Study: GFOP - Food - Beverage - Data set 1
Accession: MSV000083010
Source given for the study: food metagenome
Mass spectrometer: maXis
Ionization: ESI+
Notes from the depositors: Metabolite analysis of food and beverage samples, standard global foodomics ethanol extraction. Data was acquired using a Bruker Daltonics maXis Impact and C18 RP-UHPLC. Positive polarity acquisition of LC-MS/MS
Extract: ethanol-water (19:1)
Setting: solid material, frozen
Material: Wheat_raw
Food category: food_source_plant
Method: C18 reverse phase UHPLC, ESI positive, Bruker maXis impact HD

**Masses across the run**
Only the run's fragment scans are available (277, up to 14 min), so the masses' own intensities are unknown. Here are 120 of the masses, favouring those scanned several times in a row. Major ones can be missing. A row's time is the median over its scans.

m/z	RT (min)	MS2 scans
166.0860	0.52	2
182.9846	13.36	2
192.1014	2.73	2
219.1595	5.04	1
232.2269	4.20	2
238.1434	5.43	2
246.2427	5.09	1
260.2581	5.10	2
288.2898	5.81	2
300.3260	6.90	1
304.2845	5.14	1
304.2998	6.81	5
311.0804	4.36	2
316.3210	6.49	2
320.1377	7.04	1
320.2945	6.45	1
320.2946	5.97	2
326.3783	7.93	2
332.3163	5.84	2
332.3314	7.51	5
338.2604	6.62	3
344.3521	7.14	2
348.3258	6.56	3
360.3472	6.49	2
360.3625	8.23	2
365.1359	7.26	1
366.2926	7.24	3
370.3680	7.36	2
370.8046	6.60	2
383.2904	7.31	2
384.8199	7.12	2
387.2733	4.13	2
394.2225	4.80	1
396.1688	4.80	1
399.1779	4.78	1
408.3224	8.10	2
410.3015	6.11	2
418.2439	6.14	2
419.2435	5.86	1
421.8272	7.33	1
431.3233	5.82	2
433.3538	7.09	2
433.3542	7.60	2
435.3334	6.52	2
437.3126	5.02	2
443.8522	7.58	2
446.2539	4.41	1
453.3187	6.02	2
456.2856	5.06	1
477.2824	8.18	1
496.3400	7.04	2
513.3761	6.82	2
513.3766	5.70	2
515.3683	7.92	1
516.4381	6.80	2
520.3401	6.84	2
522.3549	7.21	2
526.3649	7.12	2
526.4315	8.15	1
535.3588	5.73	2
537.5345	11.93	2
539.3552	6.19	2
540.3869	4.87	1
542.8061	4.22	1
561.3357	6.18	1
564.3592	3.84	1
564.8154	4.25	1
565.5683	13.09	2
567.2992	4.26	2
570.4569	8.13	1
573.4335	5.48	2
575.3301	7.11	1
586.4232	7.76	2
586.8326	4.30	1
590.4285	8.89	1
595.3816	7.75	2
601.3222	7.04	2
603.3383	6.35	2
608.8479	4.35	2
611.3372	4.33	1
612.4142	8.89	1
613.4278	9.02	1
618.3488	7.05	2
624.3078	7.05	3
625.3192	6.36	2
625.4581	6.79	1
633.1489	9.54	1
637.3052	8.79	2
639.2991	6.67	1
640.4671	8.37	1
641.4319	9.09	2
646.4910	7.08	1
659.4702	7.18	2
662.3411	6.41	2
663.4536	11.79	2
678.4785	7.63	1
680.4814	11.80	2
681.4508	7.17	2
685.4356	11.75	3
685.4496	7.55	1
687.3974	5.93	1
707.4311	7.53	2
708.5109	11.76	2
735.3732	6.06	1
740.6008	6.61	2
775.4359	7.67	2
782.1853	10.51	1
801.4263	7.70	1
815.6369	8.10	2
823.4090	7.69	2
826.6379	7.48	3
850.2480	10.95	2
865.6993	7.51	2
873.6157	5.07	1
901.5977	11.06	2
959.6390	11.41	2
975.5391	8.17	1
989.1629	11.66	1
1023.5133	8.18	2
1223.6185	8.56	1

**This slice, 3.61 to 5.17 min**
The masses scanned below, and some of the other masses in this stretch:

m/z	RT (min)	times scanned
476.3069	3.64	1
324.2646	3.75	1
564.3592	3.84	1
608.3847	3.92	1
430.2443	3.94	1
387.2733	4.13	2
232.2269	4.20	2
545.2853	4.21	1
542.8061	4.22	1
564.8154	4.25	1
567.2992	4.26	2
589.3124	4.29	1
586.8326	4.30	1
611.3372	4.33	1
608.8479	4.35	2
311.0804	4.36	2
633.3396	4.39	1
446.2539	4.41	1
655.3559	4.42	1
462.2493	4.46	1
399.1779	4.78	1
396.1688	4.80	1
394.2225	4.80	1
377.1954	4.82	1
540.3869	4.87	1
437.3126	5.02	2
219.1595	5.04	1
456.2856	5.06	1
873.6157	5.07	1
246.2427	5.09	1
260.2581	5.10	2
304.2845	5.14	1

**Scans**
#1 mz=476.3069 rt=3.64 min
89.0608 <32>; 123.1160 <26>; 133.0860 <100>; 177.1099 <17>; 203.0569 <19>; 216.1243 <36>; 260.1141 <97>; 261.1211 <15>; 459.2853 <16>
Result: Composition C20H46NO11+; not identified further.
Fragment ions: 260.1141 C11H18NO6+; 133.0860 C6H13O3+; 123.1160 C9H15+

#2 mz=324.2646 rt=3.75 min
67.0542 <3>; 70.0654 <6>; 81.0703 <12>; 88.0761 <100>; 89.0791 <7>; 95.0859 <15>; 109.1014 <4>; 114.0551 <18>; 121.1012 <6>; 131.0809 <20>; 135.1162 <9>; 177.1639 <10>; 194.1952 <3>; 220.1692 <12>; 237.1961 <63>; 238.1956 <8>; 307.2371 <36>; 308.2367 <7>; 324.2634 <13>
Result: C18H34N3O2+; most likely C18H33N3O2 as [M+H]+. No structure assigned.
Fragment ions: 324.2634 C18H34N3O2+ precursor; 307.2371 C18H31N2O2+ loss of NH3; 237.1961 C14H25N2O+ loss of C4H9NO; 220.1692 C14H22NO+; 177.1639 C13H21+; 135.1162 C10H15+; 131.0809 C5H11N2O2+; 121.1012 C9H13+; 114.0551 C5H8NO2+; 109.1014 C8H13+; 95.0859 C7H11+; 88.0761 C4H10NO+; 81.0703 C6H9+; 70.0654 C4H8N+
Ranked candidates for C18H33N3O2 [M+H]+: NC1CCC(CC2CCC(NC(=O)N3CCOCC3)CC2)CC1 (in silico): 0.10; something else: 0.90

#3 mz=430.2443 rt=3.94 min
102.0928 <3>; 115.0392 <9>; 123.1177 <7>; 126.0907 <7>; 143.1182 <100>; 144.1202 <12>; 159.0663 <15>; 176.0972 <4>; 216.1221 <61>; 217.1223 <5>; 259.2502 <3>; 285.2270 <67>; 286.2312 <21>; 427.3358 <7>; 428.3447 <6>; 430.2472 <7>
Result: Composition C21H36NO8+; not identified further. A better scan would help confirm this.

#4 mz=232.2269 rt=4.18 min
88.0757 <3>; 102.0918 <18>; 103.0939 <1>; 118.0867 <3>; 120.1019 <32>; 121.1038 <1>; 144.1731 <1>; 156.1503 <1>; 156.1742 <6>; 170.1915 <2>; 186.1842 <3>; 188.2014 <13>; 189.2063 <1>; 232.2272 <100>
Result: C13H30NO2+; most likely C13H30NO2 as [M]+. No structure assigned.
Fragment ions: 232.2272 C13H30NO2+ precursor; 188.2014 C11H26NO+ loss of C2H4O; 186.1842 C11H24NO+ loss of C2H6O; 156.1742 C10H22N+ loss of C3H8O2; 120.1019 C5H14NO2+; 118.0867 C5H12NO2+; 102.0918 C5H12NO+; 88.0757 C4H10NO+
Ranked candidates for C13H30NO2 [M]+: bis(2-hydroxyethyl)-methyl-octylazanium, CCCCCCCC[N+](C)(CCO)CCO: 0.42; something else: 0.58

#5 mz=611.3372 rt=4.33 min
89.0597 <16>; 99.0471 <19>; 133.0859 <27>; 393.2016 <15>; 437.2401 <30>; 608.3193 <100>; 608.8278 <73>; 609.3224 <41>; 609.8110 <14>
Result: Best ion formula, uncertain: C28H53NO11P+. The selected precursor is its M+1 isotope peak.

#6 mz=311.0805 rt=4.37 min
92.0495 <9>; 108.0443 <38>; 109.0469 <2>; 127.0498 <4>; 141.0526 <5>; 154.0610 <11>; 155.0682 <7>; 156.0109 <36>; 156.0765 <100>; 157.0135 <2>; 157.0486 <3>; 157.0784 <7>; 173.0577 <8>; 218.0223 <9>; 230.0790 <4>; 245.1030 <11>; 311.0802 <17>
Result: Composition C12H15N4O4S+; not identified further. Class: Benzene and substituted derivatives.
Fragment ions: 311.0802 C12H15N4O4S+ precursor; 245.1030 C12H13N4O2+ loss of H2O2S; 218.0223 C6H8N3O4S+ loss of C6H7N; 156.0765 C6H10N3O2+; 156.0109 C6H6NO2S+; 154.0610 C6H8N3O2+; 108.0443 C6H6NO+; 92.0495 C6H6N+

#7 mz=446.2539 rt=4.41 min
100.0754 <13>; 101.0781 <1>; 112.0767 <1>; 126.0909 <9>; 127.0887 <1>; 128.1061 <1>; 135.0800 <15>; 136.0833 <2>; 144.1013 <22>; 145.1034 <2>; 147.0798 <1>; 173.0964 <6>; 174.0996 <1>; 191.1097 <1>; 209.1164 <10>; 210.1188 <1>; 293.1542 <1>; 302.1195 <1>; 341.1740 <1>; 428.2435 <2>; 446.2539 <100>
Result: C25H36NO6+; most likely C25H35NO6 as [M+H]+. No structure assigned. Class: Benzene and substituted derivatives.
Fragment ions: 446.2539 C25H36NO6+ precursor; 428.2435 C25H34NO5+ loss of H2O; 341.1740 C21H25O4+; 209.1164 C12H17O3+; 173.0964 C12H13O+; 144.1013 C7H14NO2+; 135.0800 C9H11O+; 126.0909 C7H12NO+; 100.0754 C5H10NO+
Ranked candidates for C25H35NO6 [M+H]+: CC(C)(c1ccc(OCC(O)CO)cc1)c1ccc(OCC(O)CN2CCOCC2)cc1 (in silico): 0.20; something else: 0.80

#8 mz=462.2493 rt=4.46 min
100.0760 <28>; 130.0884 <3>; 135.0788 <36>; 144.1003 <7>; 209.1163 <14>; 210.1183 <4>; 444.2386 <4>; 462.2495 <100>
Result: Neutral losses: H2O to 444.2386. Small ions: 100.0760 C5H10NO+. Formula: undetermined. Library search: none.

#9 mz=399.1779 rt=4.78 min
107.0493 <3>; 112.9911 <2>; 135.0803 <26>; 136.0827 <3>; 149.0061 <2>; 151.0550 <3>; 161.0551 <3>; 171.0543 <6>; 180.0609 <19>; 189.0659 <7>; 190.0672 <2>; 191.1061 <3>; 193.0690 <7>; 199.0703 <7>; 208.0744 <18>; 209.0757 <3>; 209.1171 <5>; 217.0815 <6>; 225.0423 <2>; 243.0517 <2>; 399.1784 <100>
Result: [M+Na]+ of C21H28O6, probably Bisphenol A bis(2,3-dihydroxypropyl) ether, CC(C)(c1ccc(OCC(O)CO)cc1)c1ccc(OCC(O)CO)cc1.

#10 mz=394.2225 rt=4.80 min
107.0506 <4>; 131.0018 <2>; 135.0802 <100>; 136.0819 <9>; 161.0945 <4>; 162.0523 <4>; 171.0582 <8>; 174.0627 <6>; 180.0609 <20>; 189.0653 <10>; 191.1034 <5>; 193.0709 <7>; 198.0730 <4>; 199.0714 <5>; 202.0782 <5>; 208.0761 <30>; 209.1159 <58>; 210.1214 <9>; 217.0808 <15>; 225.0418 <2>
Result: Comes out with scan 9, and together they fit one molecule, C21H28O6, as [M+Na]+ there and [M+NH4]+ here. So this ion is probably C21H32NO6+.
Fragment ions: 209.1159 C12H17O3+; 208.0761 C14H10NO+; 193.0709 C7H13O6+; 135.0802 C9H11O+

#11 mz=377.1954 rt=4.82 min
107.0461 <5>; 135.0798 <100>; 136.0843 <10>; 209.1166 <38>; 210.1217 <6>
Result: Appears at about the same time as scan 9, and the two masses fit one molecule, C21H28O6, as [M+Na]+ there and [M+H]+ here. [M+H]+ of C21H28O6, probably Bisphenol A bis(2,3-dihydroxypropyl) ether, CC(C)(c1ccc(OCC(O)CO)cc1)c1ccc(OCC(O)CO)cc1.
Fragment ions: 209.1166 C12H17O3+ (*C(C)(C)c1ccc(OCC(O)CO)cc1); 135.0798 C9H11O+
Ranked candidates for C21H28O6 [M+H]+: Bisphenol A bis(2,3-dihydroxypropyl) ether, CC(C)(c1ccc(OCC(O)CO)cc1)c1ccc(OCC(O)CO)cc1: 0.85; something else: 0.15

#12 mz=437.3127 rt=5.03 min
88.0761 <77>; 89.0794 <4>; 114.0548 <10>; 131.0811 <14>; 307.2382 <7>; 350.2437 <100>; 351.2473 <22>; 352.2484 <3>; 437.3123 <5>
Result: C23H41N4O4+; most likely C23H40N4O4 as [M+H]+. No structure assigned. Class: Oxazinanes.
Fragment ions: 437.3123 C23H41N4O4+ precursor; 350.2437 C19H32N3O3+ loss of C4H9NO; 307.2382 C18H31N2O2+; 131.0811 C5H11N2O2+; 114.0548 C5H8NO2+; 88.0761 C4H10NO+
Ranked candidates for C23H40N4O4 [M+H]+: O=C(NC1CCC(CC2CCC(NC(=O)N3CCOCC3)CC2)CC1)N1CCOCC1 (in silico): 0.22; something else: 0.78

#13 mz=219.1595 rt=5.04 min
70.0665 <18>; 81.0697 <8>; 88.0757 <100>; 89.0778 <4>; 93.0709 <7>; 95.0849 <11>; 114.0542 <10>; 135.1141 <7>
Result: Formula: undetermined. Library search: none.

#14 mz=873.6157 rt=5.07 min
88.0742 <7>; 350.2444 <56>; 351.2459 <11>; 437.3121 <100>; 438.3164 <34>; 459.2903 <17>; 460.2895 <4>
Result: Elutes with scan 12, and together they fit one molecule, C23H40N4O4, as [M+H]+ there and [2M+H]+ here. The ion is then C46H81N8O8+.

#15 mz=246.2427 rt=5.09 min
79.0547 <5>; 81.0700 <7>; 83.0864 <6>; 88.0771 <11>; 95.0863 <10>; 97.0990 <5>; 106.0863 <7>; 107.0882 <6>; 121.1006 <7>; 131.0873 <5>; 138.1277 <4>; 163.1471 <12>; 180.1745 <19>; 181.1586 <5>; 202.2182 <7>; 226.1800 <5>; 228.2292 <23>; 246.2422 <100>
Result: Composition C14H32NO2+; not identified further. A better scan would help confirm this.

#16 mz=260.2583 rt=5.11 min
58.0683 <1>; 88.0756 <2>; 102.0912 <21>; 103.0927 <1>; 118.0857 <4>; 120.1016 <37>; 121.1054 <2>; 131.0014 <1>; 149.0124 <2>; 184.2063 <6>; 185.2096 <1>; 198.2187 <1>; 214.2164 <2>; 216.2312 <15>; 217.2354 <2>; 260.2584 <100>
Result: [M]+ of C15H34NO2; a weak lead is decyl-bis(2-hydroxyethyl)-methylazanium, CCCCCCCCCC[N+](C)(CCO)CCO or something close to it. Class: Organonitrogen compounds.
Fragment ions: 260.2584 C15H34NO2+ precursor; 216.2312 C13H30NO+ loss of C2H4O; 214.2164 C13H28NO+ loss of C2H6O; 184.2063 C12H26N+ loss of C3H8O2; 120.1016 C5H14NO2+; 118.0857 C5H12NO2+; 102.0912 C5H12NO+; 88.0756 C4H10NO+

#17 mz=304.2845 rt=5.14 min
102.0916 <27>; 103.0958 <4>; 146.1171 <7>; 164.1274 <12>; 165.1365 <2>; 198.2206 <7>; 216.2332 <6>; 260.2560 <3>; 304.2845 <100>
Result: C17H38NO3+; most likely C17H38NO3 as [M]+. No structure assigned. Class: Organonitrogen compounds.
Fragment ions: 304.2845 C17H38NO3+ precursor; 216.2332 C13H30NO+ loss of C4H8O2; 198.2206 C13H28N+; 164.1274 C7H18NO3+; 146.1171 C7H16NO2+; 102.0916 C5H12NO+
Ranked candidates for C17H38NO3 [M]+: CCCCCCCCCC[N+](C)(CCO)CCOCCO (in silico): 0.15; something else: 0.85

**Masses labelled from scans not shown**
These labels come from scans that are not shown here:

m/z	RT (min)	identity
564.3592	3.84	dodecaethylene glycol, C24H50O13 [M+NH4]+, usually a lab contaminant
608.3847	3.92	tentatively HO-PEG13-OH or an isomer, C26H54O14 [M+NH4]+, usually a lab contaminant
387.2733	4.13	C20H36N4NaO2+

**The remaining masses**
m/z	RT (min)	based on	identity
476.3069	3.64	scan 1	C20H46NO11+
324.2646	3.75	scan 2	probably C18H33N3O2 [M+H]+
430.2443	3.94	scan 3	probably C21H36NO8+
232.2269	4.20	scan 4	probably C13H30NO2 [M]+
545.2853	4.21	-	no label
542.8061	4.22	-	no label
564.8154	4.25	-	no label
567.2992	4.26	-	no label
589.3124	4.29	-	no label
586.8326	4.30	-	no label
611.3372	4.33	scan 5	perhaps an isotope peak of C28H53NO11P+
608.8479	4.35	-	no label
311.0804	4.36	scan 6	C12H15N4O4S+
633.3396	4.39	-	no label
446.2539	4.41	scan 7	probably C25H35NO6 [M+H]+
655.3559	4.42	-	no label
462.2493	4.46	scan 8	no label
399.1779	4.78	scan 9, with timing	probably [M+Na]+ of the molecule that gives 377.1954 (likely Bisphenol A bis(2,3-dihydroxypropyl) ether), usually a lab contaminant
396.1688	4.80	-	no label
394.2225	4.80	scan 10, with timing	probably [M+NH4]+ of the molecule that gives 377.1954 (likely Bisphenol A bis(2,3-dihydroxypropyl) ether), usually a lab contaminant
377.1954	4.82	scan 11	likely Bisphenol A bis(2,3-dihydroxypropyl) ether, C21H28O6 [M+H]+, usually a lab contaminant
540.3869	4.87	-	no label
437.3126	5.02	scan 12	probably C23H40N4O4 [M+H]+
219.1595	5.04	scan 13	no label
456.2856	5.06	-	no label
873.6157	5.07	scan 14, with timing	probably [2M+H]+ of the molecule that gives 437.3126 (C23H40N4O4)
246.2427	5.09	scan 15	probably C14H32NO2+
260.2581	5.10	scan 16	tentatively decyl-bis(2-hydroxyethyl)-methylazanium or an isomer, C15H34NO2 [M]+, usually a lab contaminant
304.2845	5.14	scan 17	probably C17H38NO3 [M]+

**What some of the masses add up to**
- At 4.82 min, 3 masses probably come from one molecule, likely Bisphenol A bis(2,3-dihydroxypropyl) ether (C21H28O6), usually a lab contaminant: 377.1954 [M+H]+, 399.1779 [M+Na]+ and 394.2225 [M+NH4]+.
- At 5.02 min, 2 masses probably come from one molecule, C23H40N4O4: 437.3126 [M+H]+ and 873.6157 [2M+H]+.